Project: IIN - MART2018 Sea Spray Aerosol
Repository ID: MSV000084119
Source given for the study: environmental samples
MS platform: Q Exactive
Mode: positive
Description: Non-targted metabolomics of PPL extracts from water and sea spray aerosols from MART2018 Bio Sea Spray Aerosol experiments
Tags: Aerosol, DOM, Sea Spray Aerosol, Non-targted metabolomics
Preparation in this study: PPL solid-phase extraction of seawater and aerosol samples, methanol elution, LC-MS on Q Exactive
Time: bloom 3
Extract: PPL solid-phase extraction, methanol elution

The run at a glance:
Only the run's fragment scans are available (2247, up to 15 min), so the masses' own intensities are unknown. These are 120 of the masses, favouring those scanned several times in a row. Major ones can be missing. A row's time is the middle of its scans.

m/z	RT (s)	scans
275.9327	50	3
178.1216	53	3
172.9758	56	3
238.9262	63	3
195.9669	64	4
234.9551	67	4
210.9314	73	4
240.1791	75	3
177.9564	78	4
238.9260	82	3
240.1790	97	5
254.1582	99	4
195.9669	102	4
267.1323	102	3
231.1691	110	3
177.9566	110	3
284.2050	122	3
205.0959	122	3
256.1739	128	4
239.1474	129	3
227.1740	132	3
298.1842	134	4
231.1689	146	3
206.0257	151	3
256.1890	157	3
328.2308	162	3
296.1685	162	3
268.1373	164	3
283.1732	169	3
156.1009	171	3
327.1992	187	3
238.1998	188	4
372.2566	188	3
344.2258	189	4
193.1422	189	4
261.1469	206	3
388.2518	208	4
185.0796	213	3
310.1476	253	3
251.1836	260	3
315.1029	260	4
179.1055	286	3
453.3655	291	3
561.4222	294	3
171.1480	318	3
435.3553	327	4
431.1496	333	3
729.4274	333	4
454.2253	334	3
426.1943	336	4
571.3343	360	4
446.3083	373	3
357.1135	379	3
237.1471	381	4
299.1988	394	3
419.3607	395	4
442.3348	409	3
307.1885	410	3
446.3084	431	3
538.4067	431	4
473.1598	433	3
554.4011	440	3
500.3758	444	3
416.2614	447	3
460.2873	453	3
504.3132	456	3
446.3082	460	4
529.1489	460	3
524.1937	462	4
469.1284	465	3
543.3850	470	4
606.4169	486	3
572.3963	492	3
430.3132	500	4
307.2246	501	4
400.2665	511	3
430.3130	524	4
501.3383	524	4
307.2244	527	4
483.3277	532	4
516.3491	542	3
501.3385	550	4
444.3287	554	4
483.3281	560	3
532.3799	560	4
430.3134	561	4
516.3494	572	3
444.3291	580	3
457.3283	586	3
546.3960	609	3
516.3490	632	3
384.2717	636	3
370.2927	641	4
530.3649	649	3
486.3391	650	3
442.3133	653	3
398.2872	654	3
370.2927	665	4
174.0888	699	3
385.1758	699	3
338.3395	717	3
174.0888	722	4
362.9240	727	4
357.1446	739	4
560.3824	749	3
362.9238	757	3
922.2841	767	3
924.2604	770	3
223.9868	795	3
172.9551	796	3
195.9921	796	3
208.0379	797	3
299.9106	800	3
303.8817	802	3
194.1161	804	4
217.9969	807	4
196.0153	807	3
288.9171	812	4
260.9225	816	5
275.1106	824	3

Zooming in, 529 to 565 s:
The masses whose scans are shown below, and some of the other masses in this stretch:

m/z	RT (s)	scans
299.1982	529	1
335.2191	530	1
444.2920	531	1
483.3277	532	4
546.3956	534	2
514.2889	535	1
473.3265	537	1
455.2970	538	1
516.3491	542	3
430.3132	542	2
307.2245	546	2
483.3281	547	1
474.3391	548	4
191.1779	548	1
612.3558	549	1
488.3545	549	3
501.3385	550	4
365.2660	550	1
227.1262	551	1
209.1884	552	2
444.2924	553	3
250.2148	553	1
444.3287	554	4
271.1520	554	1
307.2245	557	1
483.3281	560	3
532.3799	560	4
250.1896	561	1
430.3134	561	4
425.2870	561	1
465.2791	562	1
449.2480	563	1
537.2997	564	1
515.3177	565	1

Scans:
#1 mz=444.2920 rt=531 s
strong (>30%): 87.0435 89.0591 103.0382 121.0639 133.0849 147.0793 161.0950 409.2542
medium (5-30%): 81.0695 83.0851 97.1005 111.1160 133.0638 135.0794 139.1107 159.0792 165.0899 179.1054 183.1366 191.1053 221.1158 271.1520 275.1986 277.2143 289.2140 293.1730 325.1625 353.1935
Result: Ion C23H42NO7+, likely [M+NH4]+ of C23H38O7; structure open. Confidence 0.93.
Peak formulas, by exact mass: 81.0695: C6H9+; 83.0851: C6H11+; 87.0435: C4H7O2+; 89.0591: C4H9O2+; 97.1005: C7H13+; 103.0382: C4H7O3+; 111.1160: C8H15+; 121.0639: C8H9O+; 133.0638: C9H9O+; 133.0849: C6H13O3+; 135.0794: C9H11O+; 139.1107: C9H15O+; 147.0793: C10H11O+; 159.0792: C11H11O+; 161.0950: C11H13O+; 165.0899: C10H13O2+; 179.1054: C11H15O2+; 183.1366: C11H19O2+; 191.1053: C12H15O2+; 221.1158: C13H17O3+; 271.1520: C14H23O5+ (C9H19NO2 lost); 277.2143: C18H29O2+ (C5H13NO5 lost)

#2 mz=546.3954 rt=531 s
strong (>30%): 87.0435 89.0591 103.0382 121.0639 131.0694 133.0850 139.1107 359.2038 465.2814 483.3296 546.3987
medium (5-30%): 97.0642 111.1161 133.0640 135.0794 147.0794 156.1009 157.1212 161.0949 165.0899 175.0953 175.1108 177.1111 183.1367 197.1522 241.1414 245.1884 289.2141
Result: Tentative composition C29H56NO8+. Confidence 0.72.
Peak formulas, by exact mass: 87.0435: C4H7O2+; 97.0642: C6H9O+; 103.0382: C4H7O3+; 111.1161: C8H15+; 121.0639: C8H9O+; 131.0694: C6H11O3+; 133.0640: C9H9O+; 135.0794: C9H11O+; 139.1107: C9H15O+; 147.0794: C10H11O+; 156.1009: C8H14NO2+; 157.1212: C9H17O2+; 161.0949: C11H13O+; 165.0899: C10H13O2+; 175.0953: C8H15O4+; 175.1108: C12H15O+; 183.1367: C11H19O2+; 197.1522: C12H21O2+; 241.1414: C13H21O4+; 245.1884: C17H25O+; 289.2141: C19H29O2+; 359.2038: C18H31O7+ (C11H25NO lost); 483.3296: C27H47O7+; 546.3987: precursor
Ranked candidates for C29H52O8 [M+NH4]+: CCCCCCCCCc1ccc(OCCOCCOCCOCCOCCOCCOCCO)cc1 0.21; other 0.79

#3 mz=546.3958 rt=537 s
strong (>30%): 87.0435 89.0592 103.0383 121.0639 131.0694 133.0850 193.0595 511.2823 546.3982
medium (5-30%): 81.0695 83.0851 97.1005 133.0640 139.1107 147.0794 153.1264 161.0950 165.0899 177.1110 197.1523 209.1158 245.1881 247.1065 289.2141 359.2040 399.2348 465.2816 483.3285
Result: Tentative composition C29H56NO8+. Confidence 0.78.
Peak formulas, by exact mass: 81.0695: C6H9+; 83.0851: C6H11+; 87.0435: C4H7O2+; 97.1005: C7H13+; 103.0383: C4H7O3+; 121.0639: C8H9O+; 131.0694: C6H11O3+; 133.0640: C9H9O+; 139.1107: C9H15O+; 147.0794: C10H11O+; 153.1264: C10H17O+; 161.0950: C11H13O+; 165.0899: C10H13O2+; 197.1523: C12H21O2+; 209.1158: C12H17O3+; 245.1881: C17H25O+; 289.2141: C19H29O2+; 359.2040: C18H31O7+ (C11H25NO lost); 483.3285: C27H47O7+; 546.3982: precursor
Ranked candidates for C29H52O8 [M+NH4]+: CCCCCCCCCc1ccc(OCCOCCOCCOCCOCCOCCOCCO)cc1 0.38; other 0.62

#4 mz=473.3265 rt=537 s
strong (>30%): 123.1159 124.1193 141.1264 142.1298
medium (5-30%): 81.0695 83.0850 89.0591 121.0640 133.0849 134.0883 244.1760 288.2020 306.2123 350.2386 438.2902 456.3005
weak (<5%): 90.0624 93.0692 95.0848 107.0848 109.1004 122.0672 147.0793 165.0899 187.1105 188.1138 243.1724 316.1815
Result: Ion C25H46NO7+, likely [M+NH4]+ of C25H42O7; structure open. What was isolated is the M+1 isotope of that ion. Confidence 0.88.

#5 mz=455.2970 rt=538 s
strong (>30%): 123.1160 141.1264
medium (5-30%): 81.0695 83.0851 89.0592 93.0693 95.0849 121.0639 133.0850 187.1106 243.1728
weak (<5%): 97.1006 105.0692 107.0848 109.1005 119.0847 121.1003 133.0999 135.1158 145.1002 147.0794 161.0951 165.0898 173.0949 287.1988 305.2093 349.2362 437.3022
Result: Ion C25H43O7+, likely [M+H]+ of C25H42O7; structure open. Confidence 0.78.
Peak formulas, by exact mass: 81.0695: C6H9+; 83.0851: C6H11+; 93.0693: C7H9+; 95.0849: C7H11+; 107.0848: C8H11+; 109.1005: C8H13+; 121.0639: C8H9O+; 123.1160: C9H15+; 141.1264: C9H17O+; 165.0898: C10H13O2+; 173.0949: C12H13O+; 187.1106: C13H15O+; 243.1728: C17H23O+

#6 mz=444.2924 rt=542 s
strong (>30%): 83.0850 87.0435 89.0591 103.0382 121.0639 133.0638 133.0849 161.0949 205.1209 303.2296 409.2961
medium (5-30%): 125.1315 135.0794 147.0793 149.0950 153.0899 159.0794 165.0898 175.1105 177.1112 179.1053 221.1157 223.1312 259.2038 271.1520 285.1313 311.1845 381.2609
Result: Ion C23H42NO7+, likely [M+NH4]+ of C23H38O7; structure open. Confidence 0.88.
Peak formulas, by exact mass: 83.0850: C6H11+; 87.0435: C4H7O2+; 89.0591: C4H9O2+; 103.0382: C4H7O3+; 121.0639: C8H9O+; 125.1315: C9H17+; 133.0638: C9H9O+; 133.0849: C6H13O3+; 135.0794: C9H11O+; 147.0793: C10H11O+; 149.0950: C10H13O+; 153.0899: C9H13O2+; 159.0794: C11H11O+; 161.0949: C11H13O+; 165.0898: C10H13O2+; 175.1105: C12H15O+; 177.1112: C8H17O4+; 179.1053: C11H15O2+; 205.1209: C13H17O2+; 221.1157: C13H17O3+; 223.1312: C13H19O3+; 271.1520: C14H23O5+ (C9H19NO2 lost); 285.1313: C14H21O6+ (C9H21NO lost); 303.2296: C20H31O2+; 381.2609: C22H37O5+ (CH5NO2 lost)

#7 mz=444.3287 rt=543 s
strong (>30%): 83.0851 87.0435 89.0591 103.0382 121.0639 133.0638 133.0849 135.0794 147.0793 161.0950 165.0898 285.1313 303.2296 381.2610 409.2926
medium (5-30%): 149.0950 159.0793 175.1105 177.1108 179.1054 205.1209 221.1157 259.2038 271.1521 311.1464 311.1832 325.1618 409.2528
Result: [M+NH4]+ of C24H42O6; a weak lead is CCCCCCCCc1ccc(OCCOCCOCCOCCOCCO)cc1 or something close to it. Confidence 0.51. Class: Phenol ethers.
Peak formulas, by exact mass: 83.0851: C6H11+; 87.0435: C4H7O2+; 103.0382: C4H7O3+; 121.0639: C8H9O+; 133.0638: C9H9O+; 135.0794: C9H11O+; 147.0793: C10H11O+; 149.0950: C10H13O+; 159.0793: C11H11O+; 161.0950: C11H13O+; 165.0898: C10H13O2+; 175.1105: C12H15O+; 179.1054: C11H15O2+; 205.1209: C13H17O2+; 221.1157: C13H17O3+; 271.1521: C14H23O5+ (C10H23NO lost); 381.2610: C22H37O5+; 409.2926: C24H41O5+ (H2O + NH3 lost)

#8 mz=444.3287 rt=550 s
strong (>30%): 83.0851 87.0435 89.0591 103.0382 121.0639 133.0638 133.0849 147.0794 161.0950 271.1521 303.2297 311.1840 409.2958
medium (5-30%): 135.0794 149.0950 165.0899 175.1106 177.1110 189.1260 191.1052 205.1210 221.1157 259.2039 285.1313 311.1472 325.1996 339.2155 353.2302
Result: [M+NH4]+ of C24H42O6; a weak lead is CCCCCCCCc1ccc(OCCOCCOCCOCCOCCO)cc1 or something close to it. Confidence 0.51. Class: Phenol ethers.
Peak formulas, by exact mass: 83.0851: C6H11+; 87.0435: C4H7O2+; 103.0382: C4H7O3+; 121.0639: C8H9O+; 133.0638: C9H9O+; 135.0794: C9H11O+; 147.0794: C10H11O+; 149.0950: C10H13O+; 161.0950: C11H13O+; 165.0899: C10H13O2+; 175.1106: C12H15O+; 189.1260: C13H17O+; 191.1052: C12H15O2+; 205.1210: C13H17O2+; 221.1157: C13H17O3+; 271.1521: C14H23O5+ (C10H23NO lost)

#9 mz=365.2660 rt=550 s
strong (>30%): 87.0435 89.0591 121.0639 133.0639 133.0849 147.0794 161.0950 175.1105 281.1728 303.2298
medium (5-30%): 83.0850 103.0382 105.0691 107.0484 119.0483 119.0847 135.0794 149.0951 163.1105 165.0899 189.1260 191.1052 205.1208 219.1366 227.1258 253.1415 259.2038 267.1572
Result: Ion C22H37O4+, likely [M+H]+ of C22H36O4; structure open. Confidence 0.85.
Peak formulas, by exact mass: 83.0850: C6H11+; 87.0435: C4H7O2+; 103.0382: C4H7O3+; 105.0691: C8H9+; 107.0484: C7H7O+; 119.0483: C8H7O+; 119.0847: C9H11+; 121.0639: C8H9O+; 133.0639: C9H9O+; 135.0794: C9H11O+; 147.0794: C10H11O+; 149.0951: C10H13O+; 161.0950: C11H13O+; 163.1105: C11H15O+; 165.0899: C10H13O2+; 175.1105: C12H15O+ (C10H22O3 lost); 189.1260: C13H17O+ (C9H20O3 lost); 191.1052: C12H15O2+ (C10H22O2 lost); 205.1208: C13H17O2+ (C9H20O2 lost); 219.1366: C14H19O2+ (C8H18O2 lost); 227.1258: C12H19O4+ (C10H18 lost); 253.1415: C14H21O4+ (C8H16 lost); 259.2038: C18H27O+ (C4H10O3 lost); 267.1572: C15H23O4+ (C7H14 lost); 281.1728: C16H25O4+ (C6H12 lost); 303.2298: C20H31O2+ (C2H6O2 lost)

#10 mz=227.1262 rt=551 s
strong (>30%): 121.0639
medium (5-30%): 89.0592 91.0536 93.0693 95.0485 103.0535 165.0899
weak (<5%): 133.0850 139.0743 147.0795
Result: The ion is C12H19O4+. Confidence 1.00. Class: Phenol ethers.
Peak formulas, by exact mass: 89.0592: C4H9O2+ (C8H10O2 lost); 91.0536: C7H7+ (C5H12O4 lost); 93.0693: C7H9+ (C5H10O4 lost); 95.0485: C6H7O+ (C6H12O3 lost); 103.0535: C8H7+; 121.0639: C8H9O+ (C4H10O3 lost); 165.0899: C10H13O2+ (C2H6O2 lost)

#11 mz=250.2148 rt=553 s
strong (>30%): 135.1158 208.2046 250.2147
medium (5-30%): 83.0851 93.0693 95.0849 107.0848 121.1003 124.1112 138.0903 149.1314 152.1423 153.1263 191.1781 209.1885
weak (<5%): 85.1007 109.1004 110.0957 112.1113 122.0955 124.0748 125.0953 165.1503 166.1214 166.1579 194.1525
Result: The ion is C16H28NO+. Confidence 0.99.
Peak formulas, by exact mass: 83.0851: C6H11+ (C10H17NO lost); 93.0693: C7H9+ (C9H19NO lost); 95.0849: C7H11+ (C9H17NO lost); 107.0848: C8H11+ (C8H17NO lost); 109.1004: C8H13+ (C8H15NO lost); 121.1003: C9H13+ (C7H15NO lost); 124.1112: C8H14N+ (C8H14O lost); 135.1158: C10H15+ (C6H13NO lost); 138.0903: C8H12NO+ (C8H16 lost); 149.1314: C11H17+ (C5H11NO lost); 152.1423: C10H18N+ (C6H10O lost); 153.1263: C10H17O+ (C6H11N lost); 166.1579: C11H20N+ (C5H8O lost); 191.1781: C14H23+ (C2H5NO lost); 194.1525: C12H20NO+ (C4H8 lost); 208.2046: C14H26N+ (C2H2O lost); 209.1885: C14H25O+ (C2H3N lost); 250.2147: precursor

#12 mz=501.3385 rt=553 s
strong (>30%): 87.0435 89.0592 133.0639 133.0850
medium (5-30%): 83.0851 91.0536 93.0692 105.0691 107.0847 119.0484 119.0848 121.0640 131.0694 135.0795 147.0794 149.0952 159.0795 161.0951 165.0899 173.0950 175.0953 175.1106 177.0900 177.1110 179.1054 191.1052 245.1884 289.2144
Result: Ion C27H49O8+, likely [M+H]+ of C27H48O8; structure open. Confidence 0.97.
Peak formulas, by exact mass: 83.0851: C6H11+; 87.0435: C4H7O2+; 91.0536: C7H7+; 93.0692: C7H9+; 105.0691: C8H9+; 107.0847: C8H11+; 119.0484: C8H7O+; 119.0848: C9H11+; 121.0640: C8H9O+; 131.0694: C6H11O3+; 133.0639: C9H9O+; 135.0795: C9H11O+; 147.0794: C10H11O+; 149.0952: C10H13O+; 159.0795: C11H11O+; 161.0951: C11H13O+; 165.0899: C10H13O2+; 173.0950: C12H13O+; 175.0953: C8H15O4+; 175.1106: C12H15O+; 177.0900: C11H13O2+; 179.1054: C11H15O2+; 191.1052: C12H15O2+; 245.1884: C17H25O+

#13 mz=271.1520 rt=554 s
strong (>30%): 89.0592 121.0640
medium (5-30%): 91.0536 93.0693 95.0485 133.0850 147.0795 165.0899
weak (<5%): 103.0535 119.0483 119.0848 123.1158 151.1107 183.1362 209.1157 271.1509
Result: The ion is C14H23O5+. May be an in-source fragment. Confidence 1.00.
Peak formulas, by exact mass: 89.0592: C4H9O2+ (C10H14O3 lost); 91.0536: C7H7+ (C7H16O5 lost); 93.0693: C7H9+ (C7H14O5 lost); 95.0485: C6H7O+ (C8H16O4 lost); 103.0535: C8H7+; 121.0640: C8H9O+ (C6H14O4 lost); 133.0850: C6H13O3+ (C8H10O2 lost); 147.0795: C10H11O+; 165.0899: C10H13O2+ (C4H10O3 lost); 271.1509: precursor

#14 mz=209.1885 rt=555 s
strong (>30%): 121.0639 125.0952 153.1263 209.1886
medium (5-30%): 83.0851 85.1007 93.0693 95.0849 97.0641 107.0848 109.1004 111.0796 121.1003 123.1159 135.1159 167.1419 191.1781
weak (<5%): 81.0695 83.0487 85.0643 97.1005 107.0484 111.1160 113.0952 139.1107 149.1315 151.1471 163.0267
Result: The ion is C14H25O+. Confidence 1.00.
Peak formulas, by exact mass: 81.0695: C6H9+ (C8H16O lost); 83.0487: C5H7O+ (C9H18 lost); 83.0851: C6H11+ (C8H14O lost); 85.0643: C5H9O+ (C9H16 lost); 85.1007: C6H13+ (C8H12O lost); 93.0693: C7H9+ (C7H16O lost); 95.0849: C7H11+ (C7H14O lost); 97.0641: C6H9O+ (C8H16 lost); 97.1005: C7H13+ (C7H12O lost); 107.0848: C8H11+ (C6H14O lost); 109.1004: C8H13+ (C6H12O lost); 111.0796: C7H11O+ (C7H14 lost); 113.0952: C7H13O+ (C7H12 lost); 121.1003: C9H13+ (C5H12O lost); 123.1159: C9H15+ (C5H10O lost); 125.0952: C8H13O+ (C6H12 lost); 135.1159: C10H15+ (C4H10O lost); 139.1107: C9H15O+ (C5H10 lost); 149.1315: C11H17+ (C3H8O lost); 151.1471: C11H19+ (C3H6O lost); 153.1263: C10H17O+ (C4H8 lost); 167.1419: C11H19O+ (C3H6 lost); 191.1781: C14H23+ (H2O lost); 209.1886: precursor

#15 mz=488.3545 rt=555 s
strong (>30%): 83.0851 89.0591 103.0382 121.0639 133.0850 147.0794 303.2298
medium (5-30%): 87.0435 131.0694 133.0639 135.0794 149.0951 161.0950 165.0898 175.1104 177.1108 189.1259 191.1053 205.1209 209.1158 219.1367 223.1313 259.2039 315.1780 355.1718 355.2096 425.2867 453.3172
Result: Ion C26H50NO7+, likely [M+NH4]+ of C26H46O7; structure open. Confidence 0.99.
Peak formulas, by exact mass: 83.0851: C6H11+; 87.0435: C4H7O2+; 103.0382: C4H7O3+; 121.0639: C8H9O+; 131.0694: C6H11O3+; 133.0639: C9H9O+; 135.0794: C9H11O+; 147.0794: C10H11O+; 149.0951: C10H13O+; 161.0950: C11H13O+; 165.0898: C10H13O2+; 175.1104: C12H15O+; 189.1259: C13H17O+; 191.1053: C12H15O2+; 205.1209: C13H17O2+; 209.1158: C12H17O3+; 219.1367: C14H19O2+; 223.1313: C13H19O3+; 259.2039: C18H27O+; 315.1780: C16H27O6+ (C10H23NO lost); 425.2867: C24H41O6+; 453.3172: C26H45O6+ (H2O + NH3 lost)

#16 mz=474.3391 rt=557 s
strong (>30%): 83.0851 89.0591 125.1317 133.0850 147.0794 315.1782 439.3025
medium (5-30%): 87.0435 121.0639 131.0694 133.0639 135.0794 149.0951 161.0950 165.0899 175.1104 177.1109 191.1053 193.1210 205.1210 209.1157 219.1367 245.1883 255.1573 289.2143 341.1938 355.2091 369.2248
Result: Ion C25H48NO7+, likely [M+NH4]+ of C25H44O7; structure open. Confidence 0.99. Class: Benzene and substituted derivatives.
Peak formulas, by exact mass: 83.0851: C6H11+; 87.0435: C4H7O2+; 121.0639: C8H9O+; 125.1317: C9H17+; 131.0694: C6H11O3+; 133.0639: C9H9O+; 135.0794: C9H11O+; 147.0794: C10H11O+; 149.0951: C10H13O+; 161.0950: C11H13O+; 165.0899: C10H13O2+; 175.1104: C12H15O+; 191.1053: C12H15O2+; 193.1210: C12H17O2+; 205.1210: C13H17O2+; 209.1157: C12H17O3+; 219.1367: C14H19O2+; 245.1883: C17H25O+; 255.1573: C14H23O4+; 315.1782: C16H27O6+ (C9H21NO lost); 439.3025: C25H43O6+ (H2O + NH3 lost)

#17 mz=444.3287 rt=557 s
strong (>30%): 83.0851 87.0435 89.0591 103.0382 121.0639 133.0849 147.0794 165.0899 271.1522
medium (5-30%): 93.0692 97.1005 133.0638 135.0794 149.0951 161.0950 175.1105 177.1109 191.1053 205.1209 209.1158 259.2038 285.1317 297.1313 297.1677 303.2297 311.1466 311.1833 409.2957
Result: [M+NH4]+ of C24H42O6; a weak lead is CCCCCCCCc1ccc(OCCOCCOCCOCCOCCO)cc1 or something close to it. Confidence 0.51.
Peak formulas, by exact mass: 83.0851: C6H11+; 87.0435: C4H7O2+; 93.0692: C7H9+; 97.1005: C7H13+; 103.0382: C4H7O3+; 121.0639: C8H9O+; 133.0638: C9H9O+; 135.0794: C9H11O+; 147.0794: C10H11O+; 149.0951: C10H13O+; 161.0950: C11H13O+; 165.0899: C10H13O2+; 175.1105: C12H15O+; 191.1053: C12H15O2+; 205.1209: C13H17O2+; 209.1158: C12H17O3+; 271.1522: C14H23O5+ (C10H23NO lost)

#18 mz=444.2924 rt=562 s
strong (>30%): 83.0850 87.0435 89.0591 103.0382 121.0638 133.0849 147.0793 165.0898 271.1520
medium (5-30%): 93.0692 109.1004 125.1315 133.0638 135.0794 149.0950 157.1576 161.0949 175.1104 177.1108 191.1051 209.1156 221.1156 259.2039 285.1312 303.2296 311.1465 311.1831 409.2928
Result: Ion C23H42NO7+, likely [M+NH4]+ of C23H38O7; structure open. Confidence 0.88.
Peak formulas, by exact mass: 83.0850: C6H11+; 87.0435: C4H7O2+; 89.0591: C4H9O2+; 93.0692: C7H9+; 103.0382: C4H7O3+; 109.1004: C8H13+; 121.0638: C8H9O+; 125.1315: C9H17+; 133.0638: C9H9O+; 133.0849: C6H13O3+; 135.0794: C9H11O+; 147.0793: C10H11O+; 149.0950: C10H13O+; 157.1576: C10H21O+; 161.0949: C11H13O+; 165.0898: C10H13O2+; 175.1104: C12H15O+; 177.1108: C8H17O4+; 191.1051: C12H15O2+; 209.1156: C12H17O3+; 221.1156: C13H17O3+; 271.1520: C14H23O5+ (C9H19NO2 lost); 285.1312: C14H21O6+ (C9H21NO lost); 303.2296: C20H31O2+; 311.1831: C17H27O5+ (C6H15NO2 lost)

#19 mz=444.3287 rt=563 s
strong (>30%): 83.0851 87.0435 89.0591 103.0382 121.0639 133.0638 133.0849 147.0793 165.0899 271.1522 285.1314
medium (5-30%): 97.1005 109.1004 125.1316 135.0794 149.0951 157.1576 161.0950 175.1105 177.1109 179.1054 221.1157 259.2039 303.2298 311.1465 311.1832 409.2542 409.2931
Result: [M+NH4]+ of C24H42O6; a weak lead is CCCCCCCCc1ccc(OCCOCCOCCOCCOCCO)cc1 or something close to it. Confidence 0.51. Class: Phenol ethers.
Peak formulas, by exact mass: 83.0851: C6H11+; 87.0435: C4H7O2+; 97.1005: C7H13+; 103.0382: C4H7O3+; 109.1004: C8H13+; 121.0639: C8H9O+; 125.1316: C9H17+; 133.0638: C9H9O+; 135.0794: C9H11O+; 147.0793: C10H11O+; 149.0951: C10H13O+; 157.1576: C10H21O+; 161.0950: C11H13O+; 165.0899: C10H13O2+; 175.1105: C12H15O+; 179.1054: C11H15O2+; 221.1157: C13H17O3+; 271.1522: C14H23O5+ (C10H23NO lost); 409.2931: C24H41O5+ (H2O + NH3 lost)

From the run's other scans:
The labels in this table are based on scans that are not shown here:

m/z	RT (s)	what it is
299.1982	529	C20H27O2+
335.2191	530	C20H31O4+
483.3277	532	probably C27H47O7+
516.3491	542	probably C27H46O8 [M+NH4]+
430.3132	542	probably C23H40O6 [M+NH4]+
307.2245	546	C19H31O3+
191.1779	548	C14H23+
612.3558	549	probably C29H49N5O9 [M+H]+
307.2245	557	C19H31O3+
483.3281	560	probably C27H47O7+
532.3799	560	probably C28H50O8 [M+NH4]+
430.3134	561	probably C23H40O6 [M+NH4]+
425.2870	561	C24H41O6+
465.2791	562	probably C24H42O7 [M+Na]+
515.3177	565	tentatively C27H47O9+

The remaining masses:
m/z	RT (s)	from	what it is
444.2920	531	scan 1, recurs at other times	probably C23H38O7 [M+NH4]+ (perhaps background, or a peak's tail)
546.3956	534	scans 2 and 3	tentatively C29H56NO8+
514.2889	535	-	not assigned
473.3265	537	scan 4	perhaps an isotope peak of C25H46NO7+
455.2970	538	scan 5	probably C25H42O7 [M+H]+
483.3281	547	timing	probably [M+H-H2O]+ of the molecule that gives 501.3385 (C27H48O8)
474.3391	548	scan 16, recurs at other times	probably C25H44O7 [M+NH4]+ (perhaps background, or a peak's tail)
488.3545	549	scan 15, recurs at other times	probably C26H46O7 [M+NH4]+ (perhaps background, or a peak's tail)
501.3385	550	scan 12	probably C27H48O8 [M+H]+
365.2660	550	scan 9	probably C22H36O4 [M+H]+
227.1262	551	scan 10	C12H19O4+
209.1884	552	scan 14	C14H25O+
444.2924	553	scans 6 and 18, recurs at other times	probably C23H38O7 [M+NH4]+ (perhaps background, or a peak's tail)
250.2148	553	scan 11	C16H28NO+
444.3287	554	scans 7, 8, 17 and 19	tentatively CCCCCCCCc1ccc(OCCOCCOCCOCCOCCO)cc1 or an isomer, C24H42O6 [M+NH4]+, usually a lab contaminant
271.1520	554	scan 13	C14H23O5+
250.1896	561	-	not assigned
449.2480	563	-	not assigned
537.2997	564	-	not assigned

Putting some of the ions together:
- At 550 s, 2 masses probably come from one molecule, C27H48O8: 501.3385 [M+H]+ and 483.3281 [M+H-H2O]+.